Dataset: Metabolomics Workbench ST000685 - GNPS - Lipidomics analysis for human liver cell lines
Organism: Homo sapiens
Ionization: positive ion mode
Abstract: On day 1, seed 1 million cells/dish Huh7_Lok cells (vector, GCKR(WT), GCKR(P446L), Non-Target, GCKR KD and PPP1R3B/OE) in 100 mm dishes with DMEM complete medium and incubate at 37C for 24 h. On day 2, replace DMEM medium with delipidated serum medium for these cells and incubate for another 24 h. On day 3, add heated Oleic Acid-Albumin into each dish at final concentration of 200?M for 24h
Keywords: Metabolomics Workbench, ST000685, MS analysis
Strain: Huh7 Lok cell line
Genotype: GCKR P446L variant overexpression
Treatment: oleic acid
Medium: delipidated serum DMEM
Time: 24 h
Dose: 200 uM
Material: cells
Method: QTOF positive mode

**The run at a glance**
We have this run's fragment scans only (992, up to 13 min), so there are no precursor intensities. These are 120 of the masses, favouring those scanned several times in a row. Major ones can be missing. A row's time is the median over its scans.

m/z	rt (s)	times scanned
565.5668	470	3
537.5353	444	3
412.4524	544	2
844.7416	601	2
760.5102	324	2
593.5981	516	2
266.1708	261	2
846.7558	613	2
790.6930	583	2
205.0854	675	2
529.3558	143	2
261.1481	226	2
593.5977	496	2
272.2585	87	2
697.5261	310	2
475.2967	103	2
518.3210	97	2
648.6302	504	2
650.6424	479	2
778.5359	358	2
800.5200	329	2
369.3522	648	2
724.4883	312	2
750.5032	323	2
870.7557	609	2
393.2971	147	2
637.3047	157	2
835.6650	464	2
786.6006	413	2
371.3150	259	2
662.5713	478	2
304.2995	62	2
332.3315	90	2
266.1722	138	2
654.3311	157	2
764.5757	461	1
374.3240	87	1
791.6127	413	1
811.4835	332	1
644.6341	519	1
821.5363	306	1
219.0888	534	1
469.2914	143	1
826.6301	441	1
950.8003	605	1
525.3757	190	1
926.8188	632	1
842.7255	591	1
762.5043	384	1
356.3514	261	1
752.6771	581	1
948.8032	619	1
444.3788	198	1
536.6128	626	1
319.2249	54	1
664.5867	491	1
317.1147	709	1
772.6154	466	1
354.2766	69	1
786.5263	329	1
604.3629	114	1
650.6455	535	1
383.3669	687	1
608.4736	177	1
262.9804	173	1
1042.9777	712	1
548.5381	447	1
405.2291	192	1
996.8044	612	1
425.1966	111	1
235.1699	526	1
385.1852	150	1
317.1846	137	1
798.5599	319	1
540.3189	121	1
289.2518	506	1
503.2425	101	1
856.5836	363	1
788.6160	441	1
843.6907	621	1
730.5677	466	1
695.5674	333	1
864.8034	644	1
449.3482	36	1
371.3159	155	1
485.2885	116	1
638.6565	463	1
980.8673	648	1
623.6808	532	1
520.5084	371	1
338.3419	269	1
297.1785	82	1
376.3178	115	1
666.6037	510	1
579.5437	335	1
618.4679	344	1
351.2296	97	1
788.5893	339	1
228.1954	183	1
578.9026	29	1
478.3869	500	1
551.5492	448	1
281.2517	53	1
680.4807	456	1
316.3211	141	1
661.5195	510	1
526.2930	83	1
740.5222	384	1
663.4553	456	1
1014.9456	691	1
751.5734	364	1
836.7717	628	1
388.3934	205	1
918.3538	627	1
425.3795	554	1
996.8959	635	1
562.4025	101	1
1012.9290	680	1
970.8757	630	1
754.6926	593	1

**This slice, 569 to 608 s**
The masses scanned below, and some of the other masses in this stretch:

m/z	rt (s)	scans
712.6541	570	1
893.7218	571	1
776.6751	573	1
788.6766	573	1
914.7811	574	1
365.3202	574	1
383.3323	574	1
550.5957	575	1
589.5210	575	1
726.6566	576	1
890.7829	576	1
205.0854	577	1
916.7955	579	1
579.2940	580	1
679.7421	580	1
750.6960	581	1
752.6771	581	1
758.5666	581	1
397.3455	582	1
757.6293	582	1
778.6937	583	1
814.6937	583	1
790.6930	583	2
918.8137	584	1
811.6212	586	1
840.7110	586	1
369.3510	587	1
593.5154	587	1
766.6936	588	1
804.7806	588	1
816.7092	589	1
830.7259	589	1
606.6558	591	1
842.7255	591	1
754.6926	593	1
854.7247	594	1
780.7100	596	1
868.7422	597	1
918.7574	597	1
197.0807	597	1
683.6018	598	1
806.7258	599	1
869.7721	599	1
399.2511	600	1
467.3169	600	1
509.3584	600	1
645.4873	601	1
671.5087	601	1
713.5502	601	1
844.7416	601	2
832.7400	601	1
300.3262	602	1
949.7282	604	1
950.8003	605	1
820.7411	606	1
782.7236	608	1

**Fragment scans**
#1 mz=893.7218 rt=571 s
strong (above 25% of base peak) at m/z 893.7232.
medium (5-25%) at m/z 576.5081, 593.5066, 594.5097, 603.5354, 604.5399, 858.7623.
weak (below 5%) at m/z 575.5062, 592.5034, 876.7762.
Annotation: Ion formula probably C55H98NaO7+.
Annotated peaks:
575.5062 = C37H67O4+
593.5066 = C35H70NaO5+
893.7232 = C55H98NaO7+ (precursor)

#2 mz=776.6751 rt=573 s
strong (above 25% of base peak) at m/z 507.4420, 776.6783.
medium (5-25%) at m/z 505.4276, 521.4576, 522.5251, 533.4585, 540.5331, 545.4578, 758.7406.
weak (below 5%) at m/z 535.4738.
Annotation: Composition C48H90NO6+; not identified further. Class: Glycerolipids.
Annotated peaks:
505.4276 = C32H57O4+
507.4420 = C32H59O4+
521.4576 = C33H61O4+
522.5251 = C34H68NO2+
533.4585 = C34H61O4+
535.4738 = C34H63O4+
540.5331 = C34H70NO3+
545.4578 = C35H61O4+
776.6783 = C48H90NO6+ (precursor)

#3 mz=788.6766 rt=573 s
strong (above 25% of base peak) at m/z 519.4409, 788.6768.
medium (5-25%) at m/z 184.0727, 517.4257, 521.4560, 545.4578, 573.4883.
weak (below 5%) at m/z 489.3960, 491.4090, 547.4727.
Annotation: triacylglycerol; TG 46:4; C49H86O6; [M+NH4]+. Sum composition; the individual chains are not resolved.
Annotated peaks:
489.3960 = C31H53O4+
491.4090 = C31H55O4+
517.4257 = C33H57O4+
519.4409 = C33H59O4+
521.4560 = C33H61O4+
545.4578 = C35H61O4+
547.4727 = C35H63O4+
573.4883 = C37H65O4+
788.6768 = C49H90NO6+ (precursor)

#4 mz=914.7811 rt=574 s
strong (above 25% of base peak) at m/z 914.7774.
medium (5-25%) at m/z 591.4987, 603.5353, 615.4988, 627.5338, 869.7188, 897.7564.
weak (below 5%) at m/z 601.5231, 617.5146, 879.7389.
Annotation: Ion formula probably C57H104NO7+.
Annotated peaks:
591.4987 = C37H67O5+
603.5353 = C39H71O4+
615.4988 = C39H67O5+
617.5146 = C39H69O5+
627.5338 = C41H71O4+
869.7188 = C55H97O7+
879.7389 = C57H99O6+
897.7564 = C57H101O7+
914.7774 = C57H104NO7+ (precursor)

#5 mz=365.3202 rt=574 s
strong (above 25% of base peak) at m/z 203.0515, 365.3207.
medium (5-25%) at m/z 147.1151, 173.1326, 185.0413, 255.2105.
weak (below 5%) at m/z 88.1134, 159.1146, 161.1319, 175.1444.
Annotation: Ion formula probably C27H41+. Another ion of the same compound would help confirm this.

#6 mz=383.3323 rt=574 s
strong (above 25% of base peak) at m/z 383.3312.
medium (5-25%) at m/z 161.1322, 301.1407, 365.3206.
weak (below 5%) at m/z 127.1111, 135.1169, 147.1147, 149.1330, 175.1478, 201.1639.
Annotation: Ion formula probably C27H43O+. Class: Steroids and steroid derivatives.
Annotated peaks:
127.1111 = C8H15O+
135.1169 = C10H15+
149.1330 = C11H17+
161.1322 = C12H17+
175.1478 = C13H19+
201.1639 = C15H21+
365.3206 = C27H41+
383.3312 = C27H43O+ (precursor)

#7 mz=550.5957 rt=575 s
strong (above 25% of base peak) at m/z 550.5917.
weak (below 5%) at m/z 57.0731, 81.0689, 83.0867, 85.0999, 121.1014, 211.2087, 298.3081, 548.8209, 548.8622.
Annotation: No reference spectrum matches. Formula: undetermined. Low-mass fragments fit 121.1014 C9H13+, 85.0999 C6H13+.

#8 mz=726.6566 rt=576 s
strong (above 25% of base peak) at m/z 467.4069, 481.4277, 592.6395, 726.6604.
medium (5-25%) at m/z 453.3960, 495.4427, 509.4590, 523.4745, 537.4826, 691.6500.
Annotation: Ion formula probably C44H88NO6+.
Annotated peaks:
453.3960 = C28H53O4+
467.4069 = C29H55O4+
481.4277 = C30H57O4+
495.4427 = C31H59O4+
509.4590 = C32H61O4+
523.4745 = C33H63O4+
592.6395 = C40H82NO+
726.6604 = C44H88NO6+ (precursor)

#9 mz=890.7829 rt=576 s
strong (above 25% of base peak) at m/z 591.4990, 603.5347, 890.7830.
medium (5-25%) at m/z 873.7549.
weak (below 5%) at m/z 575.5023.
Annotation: Ion formula probably C55H104NO7+.
Annotated peaks:
575.5023 = C37H67O4+
591.4990 = C37H67O5+
603.5347 = C39H71O4+
873.7549 = C55H101O7+
890.7830 = C55H104NO7+ (precursor)

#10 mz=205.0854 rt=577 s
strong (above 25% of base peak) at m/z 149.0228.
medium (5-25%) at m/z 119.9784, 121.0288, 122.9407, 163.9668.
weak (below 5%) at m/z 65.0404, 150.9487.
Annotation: Tentatively Monobutyl phthalate, CCCCOC(=O)c1ccccc1C(=O)O or a related isomer (C12H14O4, [M+H-H2O]+). Class: Benzene and substituted derivatives.
Structure candidates for C12H14O4 [M+H-H2O]+, most likely first:
40% Monobutyl phthalate, CCCCOC(=O)c1ccccc1C(=O)O
60% none of these
Annotated peaks:
121.0288 = C7H5O2+
149.0228 = C8H5O3+

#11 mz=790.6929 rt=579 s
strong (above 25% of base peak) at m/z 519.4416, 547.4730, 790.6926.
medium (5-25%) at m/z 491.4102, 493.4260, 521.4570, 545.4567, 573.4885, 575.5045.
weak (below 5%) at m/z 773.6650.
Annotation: Lipid: TG 46:3 (C49H88O6, [M+NH4]+).
Annotated peaks:
491.4102 = C31H55O4+
493.4260 = C31H57O4+
519.4416 = C33H59O4+
521.4570 = C33H61O4+
545.4567 = C35H61O4+
547.4730 = C35H63O4+
573.4885 = C37H65O4+
575.5045 = C37H67O4+
773.6650 = C49H89O6+
790.6926 = C49H92NO6+ (precursor)

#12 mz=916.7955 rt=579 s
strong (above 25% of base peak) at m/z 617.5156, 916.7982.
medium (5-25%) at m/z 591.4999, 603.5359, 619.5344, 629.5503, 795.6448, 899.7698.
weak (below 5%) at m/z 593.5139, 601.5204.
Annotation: C57H106NO7+; most likely C57H102O7 as [M+NH4]+. No structure assigned. Class: Glycerolipids.
Annotated peaks:
591.4999 = C37H67O5+
593.5139 = C37H69O5+
601.5204 = C39H69O4+
603.5359 = C39H71O4+
617.5156 = C39H69O5+
629.5503 = C41H73O4+
899.7698 = C57H103O7+
916.7982 = C57H106NO7+ (precursor)

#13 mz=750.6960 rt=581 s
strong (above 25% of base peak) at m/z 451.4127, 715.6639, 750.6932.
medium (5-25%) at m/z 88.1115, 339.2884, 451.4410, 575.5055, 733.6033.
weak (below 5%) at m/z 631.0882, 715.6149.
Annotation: Composition C47H92NO5+; not identified further. Class: Glycerolipids.
Annotated peaks:
339.2884 = C21H39O3+
451.4127 = C29H55O3+
715.6639 = C47H87O4+
750.6932 = C47H92NO5+ (precursor)

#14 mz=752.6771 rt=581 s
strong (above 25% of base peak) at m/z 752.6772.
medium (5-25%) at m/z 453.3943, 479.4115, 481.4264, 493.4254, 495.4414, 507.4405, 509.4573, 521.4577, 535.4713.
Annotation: [M+NH4]+ of TG 43:1, C46H86O6 (rule-based lipid annotation).
Annotated peaks:
453.3943 = C28H53O4+
479.4115 = C30H55O4+
481.4264 = C30H57O4+
493.4254 = C31H57O4+
495.4414 = C31H59O4+
507.4405 = C32H59O4+
509.4573 = C32H61O4+
521.4577 = C33H61O4+
535.4713 = C34H63O4+
752.6772 = C46H90NO6+ (precursor)

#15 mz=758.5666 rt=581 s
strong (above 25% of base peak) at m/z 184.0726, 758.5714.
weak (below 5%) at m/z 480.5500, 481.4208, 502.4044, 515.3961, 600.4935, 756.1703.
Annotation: Lipid: PC 34:2 (C42H80NO8P, [M+H]+). Sum composition; the individual chains are not resolved.
Annotated peaks:
184.0726 = C5H15NO4P+
480.5500 = C33H70N+
758.5714 = C42H81NO8P+ (precursor)

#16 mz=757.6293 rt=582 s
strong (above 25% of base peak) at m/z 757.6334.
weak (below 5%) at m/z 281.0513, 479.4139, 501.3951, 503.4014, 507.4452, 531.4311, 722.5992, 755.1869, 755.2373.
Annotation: Appears at about the same time as scan 14, and together they fit one molecule, C46H86O6, as [M+NH4]+ there and [M+Na]+ here. The ion is then C46H86NaO6+.

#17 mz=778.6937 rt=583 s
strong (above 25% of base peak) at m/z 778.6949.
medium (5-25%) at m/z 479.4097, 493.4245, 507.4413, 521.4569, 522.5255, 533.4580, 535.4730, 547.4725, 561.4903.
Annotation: Composition C48H92NO6+; not identified further. Class: Glycerolipids.
Annotated peaks:
479.4097 = C30H55O4+
493.4245 = C31H57O4+
507.4413 = C32H59O4+
521.4569 = C33H61O4+
522.5255 = C34H68NO2+
533.4580 = C34H61O4+
535.4730 = C34H63O4+
547.4725 = C35H63O4+
561.4903 = C36H65O4+
778.6949 = C48H92NO6+ (precursor)

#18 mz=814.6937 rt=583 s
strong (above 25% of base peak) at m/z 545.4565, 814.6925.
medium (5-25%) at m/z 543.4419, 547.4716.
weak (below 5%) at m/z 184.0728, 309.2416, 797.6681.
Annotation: Lipid: TG 48:5 (C51H88O6, [M+NH4]+).
Annotated peaks:
543.4419 = C35H59O4+
545.4565 = C35H61O4+
547.4716 = C35H63O4+
814.6925 = C51H92NO6+ (precursor)

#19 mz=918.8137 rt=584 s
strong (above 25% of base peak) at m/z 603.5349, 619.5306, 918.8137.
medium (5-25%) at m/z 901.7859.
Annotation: Ion formula probably C57H108NO7+.
Annotated peaks:
603.5349 = C39H71O4+
619.5306 = C39H71O5+
901.7859 = C57H105O7+
918.8137 = C57H108NO7+ (precursor)

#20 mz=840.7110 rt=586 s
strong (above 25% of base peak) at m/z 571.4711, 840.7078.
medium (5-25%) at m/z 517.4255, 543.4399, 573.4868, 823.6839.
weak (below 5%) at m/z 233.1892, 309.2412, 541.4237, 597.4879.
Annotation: Level 3: TG 50:6 | C53H90O6 | [M+NH4]+.
Annotated peaks:
309.2412 = C19H33O3+
517.4255 = C33H57O4+
541.4237 = C35H57O4+
543.4399 = C35H59O4+
571.4711 = C37H63O4+
573.4868 = C37H65O4+
597.4879 = C39H65O4+
823.6839 = C53H91O6+
840.7078 = C53H94NO6+ (precursor)

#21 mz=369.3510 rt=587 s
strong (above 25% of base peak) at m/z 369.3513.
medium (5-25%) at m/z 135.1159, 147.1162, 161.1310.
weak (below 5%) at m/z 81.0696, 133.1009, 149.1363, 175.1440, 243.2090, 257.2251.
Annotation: Composition C27H45+; not identified further. Class: Steroids and steroid derivatives.
Structure candidates, most likely first:
24% Cholesterol, CC(C)CCCC(C)C1CCC2C3CC=C4CC(O)CCC4(C)C3CCC12C as [M+H-H2O]+
11% 5-beta-cholestan-3-beta,6-beta-diol, CC(C)CCCC(C)C1CCC2C3CC(O)C4CC(O)CCC4(C)C3CCC12C as [M+H-2H2O]+
8% CCC(CC)CC(C)C1CCC2C3CC=C4CC(O)CCC4(C)C3CCC12C as [M+H-H2O]+
7% CC(CCC(C)(C)C)C1CCC2C3CC=C4CC(O)CCC4(C)C3CCC12C as [M+H-H2O]+
6% CCCCCCC(C)C1CCC2C3CC=C4CC(O)CCC4(C)C3CCC12C as [M+H-H2O]+
44% none of these
Annotated peaks:
81.0696 = C6H9+
133.1009 = C10H13+
135.1159 = C10H15+
147.1162 = C11H15+
243.2090 = C18H27+
257.2251 = C19H29+
369.3513 = C27H45+ (precursor)

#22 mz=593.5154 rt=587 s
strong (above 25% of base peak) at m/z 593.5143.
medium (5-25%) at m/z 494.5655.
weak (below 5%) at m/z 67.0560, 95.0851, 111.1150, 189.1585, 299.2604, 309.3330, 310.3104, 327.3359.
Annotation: Ion formula probably C37H69O5+.

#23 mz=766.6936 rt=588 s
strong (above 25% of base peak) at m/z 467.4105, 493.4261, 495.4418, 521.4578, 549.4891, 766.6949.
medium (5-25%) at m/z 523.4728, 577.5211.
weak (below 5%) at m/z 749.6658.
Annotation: [M+NH4]+ of TG 44:1, C47H88O6 (rule-based lipid annotation).
Annotated peaks:
467.4105 = C29H55O4+
493.4261 = C31H57O4+
495.4418 = C31H59O4+
521.4578 = C33H61O4+
523.4728 = C33H63O4+
549.4891 = C35H65O4+
577.5211 = C37H69O4+
766.6949 = C47H92NO6+ (precursor)

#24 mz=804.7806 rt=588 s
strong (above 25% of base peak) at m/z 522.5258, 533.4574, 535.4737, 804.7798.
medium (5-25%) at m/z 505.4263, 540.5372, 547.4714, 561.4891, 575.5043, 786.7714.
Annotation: Ion formula probably C52H102NO4+.
Structure candidates for C52H101NO4 [M+H]+, most likely first:
14% CCCCCCCCC=CCCCCCCCC(=O)OCC(NC(=O)CCCCCCCCCCCCCCC)C(O)CCCCCCCCCCCCCCC (in silico)
86% none of these
Annotated peaks:
522.5258 = C34H68NO2+
535.4737 = C34H63O4+
540.5372 = C34H70NO3+
786.7714 = C52H100NO3+
804.7798 = C52H102NO4+ (precursor)

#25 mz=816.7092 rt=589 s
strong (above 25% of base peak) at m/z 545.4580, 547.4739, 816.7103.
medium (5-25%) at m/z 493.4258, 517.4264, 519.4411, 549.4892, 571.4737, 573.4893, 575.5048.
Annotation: [M+NH4]+ of TG 48:4, C51H90O6 (rule-based lipid annotation).
Annotated peaks:
493.4258 = C31H57O4+
517.4264 = C33H57O4+
519.4411 = C33H59O4+
545.4580 = C35H61O4+
547.4739 = C35H63O4+
549.4892 = C35H65O4+
571.4737 = C37H63O4+
573.4893 = C37H65O4+
575.5048 = C37H67O4+
816.7103 = C51H94NO6+ (precursor)

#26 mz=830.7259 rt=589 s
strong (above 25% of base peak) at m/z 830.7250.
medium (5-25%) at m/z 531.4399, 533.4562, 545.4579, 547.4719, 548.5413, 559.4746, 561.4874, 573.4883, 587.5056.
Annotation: Composition C52H96NO6+; not identified further. Class: Glycerolipids.
Annotated peaks:
531.4399 = C34H59O4+
533.4562 = C34H61O4+
545.4579 = C35H61O4+
547.4719 = C35H63O4+
548.5413 = C36H70NO2+
559.4746 = C36H63O4+
561.4874 = C36H65O4+
573.4883 = C37H65O4+
587.5056 = C38H67O4+
830.7250 = C52H96NO6+ (precursor)

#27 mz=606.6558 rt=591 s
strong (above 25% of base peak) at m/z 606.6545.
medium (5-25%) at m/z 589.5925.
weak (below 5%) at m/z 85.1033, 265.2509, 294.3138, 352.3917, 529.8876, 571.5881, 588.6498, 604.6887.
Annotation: Reads as inorganic or metal-containing ion.

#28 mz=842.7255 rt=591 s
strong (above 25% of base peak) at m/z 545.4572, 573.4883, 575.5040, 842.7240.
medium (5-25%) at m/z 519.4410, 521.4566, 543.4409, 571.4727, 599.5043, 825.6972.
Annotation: Level 3: TG 50:5 | C53H92O6 | [M+NH4]+. Sum composition; the individual chains are not resolved.
Annotated peaks:
519.4410 = C33H59O4+
521.4566 = C33H61O4+
543.4409 = C35H59O4+
545.4572 = C35H61O4+
571.4727 = C37H63O4+
573.4883 = C37H65O4+
575.5040 = C37H67O4+
599.5043 = C39H67O4+
825.6972 = C53H93O6+
842.7240 = C53H96NO6+ (precursor)

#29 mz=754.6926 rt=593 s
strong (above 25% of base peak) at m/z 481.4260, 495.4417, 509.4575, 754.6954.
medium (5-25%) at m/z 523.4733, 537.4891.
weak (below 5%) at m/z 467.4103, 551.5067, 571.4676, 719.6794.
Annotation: Level 3: TG 43:0 | C46H88O6 | [M+NH4]+.
Annotated peaks:
467.4103 = C29H55O4+
481.4260 = C30H57O4+
495.4417 = C31H59O4+
509.4575 = C32H61O4+
523.4733 = C33H63O4+
537.4891 = C34H65O4+
551.5067 = C35H67O4+
754.6954 = C46H92NO6+ (precursor)

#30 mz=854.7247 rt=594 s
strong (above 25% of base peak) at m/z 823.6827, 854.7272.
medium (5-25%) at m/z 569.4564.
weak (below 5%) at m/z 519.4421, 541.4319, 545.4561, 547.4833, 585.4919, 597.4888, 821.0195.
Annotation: C54H96NO6+; most likely C54H92O6 as [M+NH4]+. No structure assigned. Class: Glycerolipids.
Annotated peaks:
519.4421 = C33H59O4+
545.4561 = C35H61O4+
547.4833 = C39H63O+
569.4564 = C37H61O4+
597.4888 = C39H65O4+
823.6827 = C53H91O6+
854.7272 = C54H96NO6+ (precursor)

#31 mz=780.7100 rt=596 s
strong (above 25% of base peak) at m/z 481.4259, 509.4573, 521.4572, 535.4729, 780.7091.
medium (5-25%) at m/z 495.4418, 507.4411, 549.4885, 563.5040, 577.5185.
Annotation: Level 3: TG 45:1 | C48H90O6 | [M+NH4]+.
Annotated peaks:
481.4259 = C30H57O4+
495.4418 = C31H59O4+
507.4411 = C32H59O4+
509.4573 = C32H61O4+
521.4572 = C33H61O4+
535.4729 = C34H63O4+
549.4885 = C35H65O4+
563.5040 = C36H67O4+
577.5185 = C37H69O4+
780.7091 = C48H94NO6+ (precursor)

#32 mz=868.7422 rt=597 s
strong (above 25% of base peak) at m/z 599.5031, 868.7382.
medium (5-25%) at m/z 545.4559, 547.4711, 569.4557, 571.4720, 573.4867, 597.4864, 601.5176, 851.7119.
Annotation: Lipid: TG 52:6 (C55H94O6, [M+NH4]+).
Annotated peaks:
545.4559 = C35H61O4+
547.4711 = C35H63O4+
569.4557 = C37H61O4+
571.4720 = C37H63O4+
573.4867 = C37H65O4+
597.4864 = C39H65O4+
599.5031 = C39H67O4+
601.5176 = C39H69O4+
851.7119 = C55H95O6+
868.7382 = C55H98NO6+ (precursor)

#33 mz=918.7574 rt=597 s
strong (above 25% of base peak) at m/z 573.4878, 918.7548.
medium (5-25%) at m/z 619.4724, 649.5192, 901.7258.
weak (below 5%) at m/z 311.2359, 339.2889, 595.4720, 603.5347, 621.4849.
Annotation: triacylglycerol; TG 56:9; C59H96O6; [M+NH4]+.
Annotated peaks:
311.2359 = C22H31O+
339.2889 = C21H39O3+
573.4878 = C37H65O4+
595.4720 = C39H63O4+
603.5347 = C39H71O4+
619.4724 = C41H63O4+
621.4849 = C41H65O4+
649.5192 = C43H69O4+
901.7258 = C59H97O6+
918.7548 = C59H100NO6+ (precursor)

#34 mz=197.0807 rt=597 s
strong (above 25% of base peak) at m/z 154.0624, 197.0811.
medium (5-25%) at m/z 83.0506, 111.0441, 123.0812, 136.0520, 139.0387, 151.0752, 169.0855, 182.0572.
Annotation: Composition C10H13O4+; not identified further.
Annotated peaks:
111.0441 = C6H7O2+
123.0812 = C8H11O+
136.0520 = C8H8O2+•
139.0387 = C7H7O3+
151.0752 = C9H11O2+
154.0624 = C8H10O3+•
169.0855 = C9H13O3+
182.0572 = C9H10O4+•
197.0811 = C10H13O4+ (precursor)

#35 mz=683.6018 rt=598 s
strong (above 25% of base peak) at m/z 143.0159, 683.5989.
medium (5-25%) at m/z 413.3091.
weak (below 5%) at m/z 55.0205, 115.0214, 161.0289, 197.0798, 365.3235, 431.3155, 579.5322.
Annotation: Tentatively octadecyl 3-(3-octadecoxy-3-oxopropyl)sulfanylpropanoate, CCCCCCCCCCCCCCCCCCOC(=O)CCSCCC(=O)OCCCCCCCCCCCCCCCCCC or a related isomer (C42H82O4S, [M+H]+).
Annotated peaks:
115.0214 = C5H7OS+
143.0159 = C6H7O2S+
365.3235 = C24H45S+
413.3091 = C24H45O3S+
431.3155 = C24H47O4S+
579.5322 = C37H71O4+
683.5989 = C42H83O4S+ (precursor)

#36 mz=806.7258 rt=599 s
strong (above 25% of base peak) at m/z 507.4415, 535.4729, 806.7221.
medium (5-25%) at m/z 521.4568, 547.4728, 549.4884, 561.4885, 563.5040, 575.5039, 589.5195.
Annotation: Lipid: TG 47:2 (C50H92O6, [M+NH4]+).
Annotated peaks:
507.4415 = C32H59O4+
521.4568 = C33H61O4+
535.4729 = C34H63O4+
547.4728 = C35H63O4+
549.4884 = C35H65O4+
561.4885 = C36H65O4+
563.5040 = C36H67O4+
575.5039 = C37H67O4+
589.5195 = C38H69O4+
806.7221 = C50H96NO6+ (precursor)

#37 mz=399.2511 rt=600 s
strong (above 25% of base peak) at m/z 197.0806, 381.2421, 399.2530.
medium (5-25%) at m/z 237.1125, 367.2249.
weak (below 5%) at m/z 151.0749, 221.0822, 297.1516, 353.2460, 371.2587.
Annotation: Ion formula probably C25H35O4+. A better scan would help confirm this.
Structure candidates for C25H34O4 [M+H]+, most likely first:
34% COC1=C(OC)C(=O)C(CCCCCCCCCCc2ccccc2)=C(C)C1=O
66% none of these
Annotated peaks:
151.0749 = C9H11O2+
197.0806 = C10H13O4+
221.0822 = C12H13O4+
237.1125 = C13H17O4+
353.2460 = C24H33O2+
367.2249 = C24H31O3+
371.2587 = C24H35O3+
381.2421 = C25H33O3+
399.2530 = C25H35O4+ (precursor)

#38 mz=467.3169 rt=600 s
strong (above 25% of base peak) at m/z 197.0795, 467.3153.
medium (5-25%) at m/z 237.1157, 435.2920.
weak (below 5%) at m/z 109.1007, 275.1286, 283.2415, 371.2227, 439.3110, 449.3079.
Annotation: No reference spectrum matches. Formula: undetermined. Neutral losses: H2O to 449.3079, CH4O to 435.2920. Low-mass fragments fit 109.1007 C8H13+.

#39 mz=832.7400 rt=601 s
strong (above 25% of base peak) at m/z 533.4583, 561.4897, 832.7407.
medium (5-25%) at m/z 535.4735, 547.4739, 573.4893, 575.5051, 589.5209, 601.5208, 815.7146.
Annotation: triacylglycerol; TG 49:3; C52H94O6; [M+NH4]+. Only the total of carbons and double bonds is known.
Annotated peaks:
533.4583 = C34H61O4+
535.4735 = C34H63O4+
547.4739 = C35H63O4+
561.4897 = C36H65O4+
573.4893 = C37H65O4+
575.5051 = C37H67O4+
589.5209 = C38H69O4+
601.5208 = C39H69O4+
815.7146 = C52H95O6+
832.7407 = C52H98NO6+ (precursor)

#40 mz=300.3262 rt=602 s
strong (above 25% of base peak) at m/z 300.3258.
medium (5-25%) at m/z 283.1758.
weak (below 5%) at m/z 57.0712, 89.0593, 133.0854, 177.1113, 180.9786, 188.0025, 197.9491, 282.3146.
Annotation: Ion formula probably C19H42NO+.

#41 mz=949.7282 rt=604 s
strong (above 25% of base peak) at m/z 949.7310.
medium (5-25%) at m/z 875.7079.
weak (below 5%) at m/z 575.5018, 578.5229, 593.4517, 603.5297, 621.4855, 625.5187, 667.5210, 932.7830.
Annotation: Composition C61H98NaO6+; not identified further. Another ion of the same compound would help confirm this.

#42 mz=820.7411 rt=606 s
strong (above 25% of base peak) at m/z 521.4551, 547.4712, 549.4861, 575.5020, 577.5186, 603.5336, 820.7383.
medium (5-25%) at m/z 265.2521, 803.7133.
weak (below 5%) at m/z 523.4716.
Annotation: triacylglycerol; TG 48:2; C51H94O6; [M+NH4]+.
Annotated peaks:
265.2521 = C18H33O+
521.4551 = C33H61O4+
523.4716 = C33H63O4+
547.4712 = C35H63O4+
549.4861 = C35H65O4+
575.5020 = C37H67O4+
577.5186 = C37H69O4+
603.5336 = C39H71O4+
803.7133 = C51H95O6+
820.7383 = C51H98NO6+ (precursor)

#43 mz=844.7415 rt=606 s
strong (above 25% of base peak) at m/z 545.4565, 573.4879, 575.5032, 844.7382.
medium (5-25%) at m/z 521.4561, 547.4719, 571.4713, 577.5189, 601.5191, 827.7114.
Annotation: Lipid: TG 50:4 (C53H94O6, [M+NH4]+).
Annotated peaks:
521.4561 = C33H61O4+
545.4565 = C35H61O4+
547.4719 = C35H63O4+
571.4713 = C37H63O4+
573.4879 = C37H65O4+
575.5032 = C37H67O4+
577.5189 = C37H69O4+
601.5191 = C39H69O4+
827.7114 = C53H95O6+
844.7382 = C53H98NO6+ (precursor)

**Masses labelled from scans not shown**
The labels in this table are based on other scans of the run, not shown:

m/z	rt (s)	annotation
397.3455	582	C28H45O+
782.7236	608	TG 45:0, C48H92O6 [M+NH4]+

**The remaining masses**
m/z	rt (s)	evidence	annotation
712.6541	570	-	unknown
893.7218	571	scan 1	tentatively C55H98NaO7+
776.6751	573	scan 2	C48H90NO6+
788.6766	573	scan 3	TG 46:4, C49H86O6 [M+NH4]+
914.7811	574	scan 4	tentatively C57H104NO7+
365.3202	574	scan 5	tentatively C27H41+
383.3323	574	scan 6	tentatively C27H43O+
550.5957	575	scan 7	unknown
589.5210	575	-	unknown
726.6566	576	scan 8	tentatively C44H88NO6+
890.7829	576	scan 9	tentatively C55H104NO7+
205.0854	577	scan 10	tentatively Monobutyl phthalate or an isomer, C12H14O4 [M+H-H2O]+, usually a lab contaminant
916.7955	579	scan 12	probably C57H102O7 [M+NH4]+
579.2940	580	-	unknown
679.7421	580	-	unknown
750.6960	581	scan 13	C47H92NO5+
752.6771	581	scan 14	TG 43:1, C46H86O6 [M+NH4]+
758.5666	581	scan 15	PC 34:2, C42H80NO8P [M+H]+
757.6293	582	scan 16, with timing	probably [M+Na]+ of the molecule that gives 752.6771 (TG 43:1)
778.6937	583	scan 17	C48H92NO6+
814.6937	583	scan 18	TG 48:5, C51H88O6 [M+NH4]+
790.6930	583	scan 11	TG 46:3, C49H88O6 [M+NH4]+
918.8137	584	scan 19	tentatively C57H108NO7+
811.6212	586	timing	probably [M+K]+ of the molecule that gives 790.6930 (TG 46:3)
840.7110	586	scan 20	TG 50:6, C53H90O6 [M+NH4]+
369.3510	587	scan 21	C27H45+
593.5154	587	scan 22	tentatively C37H69O5+
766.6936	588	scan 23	TG 44:1, C47H88O6 [M+NH4]+
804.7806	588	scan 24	tentatively C52H102NO4+
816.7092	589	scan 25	TG 48:4, C51H90O6 [M+NH4]+
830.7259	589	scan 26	C52H96NO6+
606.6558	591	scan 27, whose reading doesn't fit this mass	unknown
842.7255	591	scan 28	TG 50:5, C53H92O6 [M+NH4]+
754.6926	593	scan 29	TG 43:0, C46H88O6 [M+NH4]+
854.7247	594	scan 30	probably C54H92O6 [M+NH4]+
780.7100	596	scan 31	TG 45:1, C48H90O6 [M+NH4]+
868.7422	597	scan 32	TG 52:6, C55H94O6 [M+NH4]+
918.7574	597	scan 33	TG 56:9, C59H96O6 [M+NH4]+
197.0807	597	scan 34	C10H13O4+
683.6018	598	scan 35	tentatively octadecyl 3-(3-octadecoxy-3-oxopropyl)sulfanylpropanoate or an isomer, C42H82O4S [M+H]+, usually a lab contaminant
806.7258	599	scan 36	TG 47:2, C50H92O6 [M+NH4]+
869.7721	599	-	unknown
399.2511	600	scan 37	tentatively C25H35O4+
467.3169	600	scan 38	unknown
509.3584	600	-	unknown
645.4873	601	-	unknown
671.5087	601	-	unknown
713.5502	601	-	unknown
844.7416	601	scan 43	TG 50:4, C53H94O6 [M+NH4]+
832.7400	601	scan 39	TG 49:3, C52H94O6 [M+NH4]+
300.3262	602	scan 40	tentatively C19H42NO+
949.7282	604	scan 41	probably C61H98NaO6+
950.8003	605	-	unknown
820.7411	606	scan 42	TG 48:2, C51H94O6 [M+NH4]+

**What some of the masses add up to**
- At 581 s, 2 masses probably come from one molecule, TG 43:1 (C46H86O6): 752.6771 [M+NH4]+ and 757.6293 [M+Na]+.
- At 583 s, 2 masses probably come from one molecule, TG 46:3 (C49H88O6): 790.6930 [M+NH4]+ and 811.6212 [M+K]+.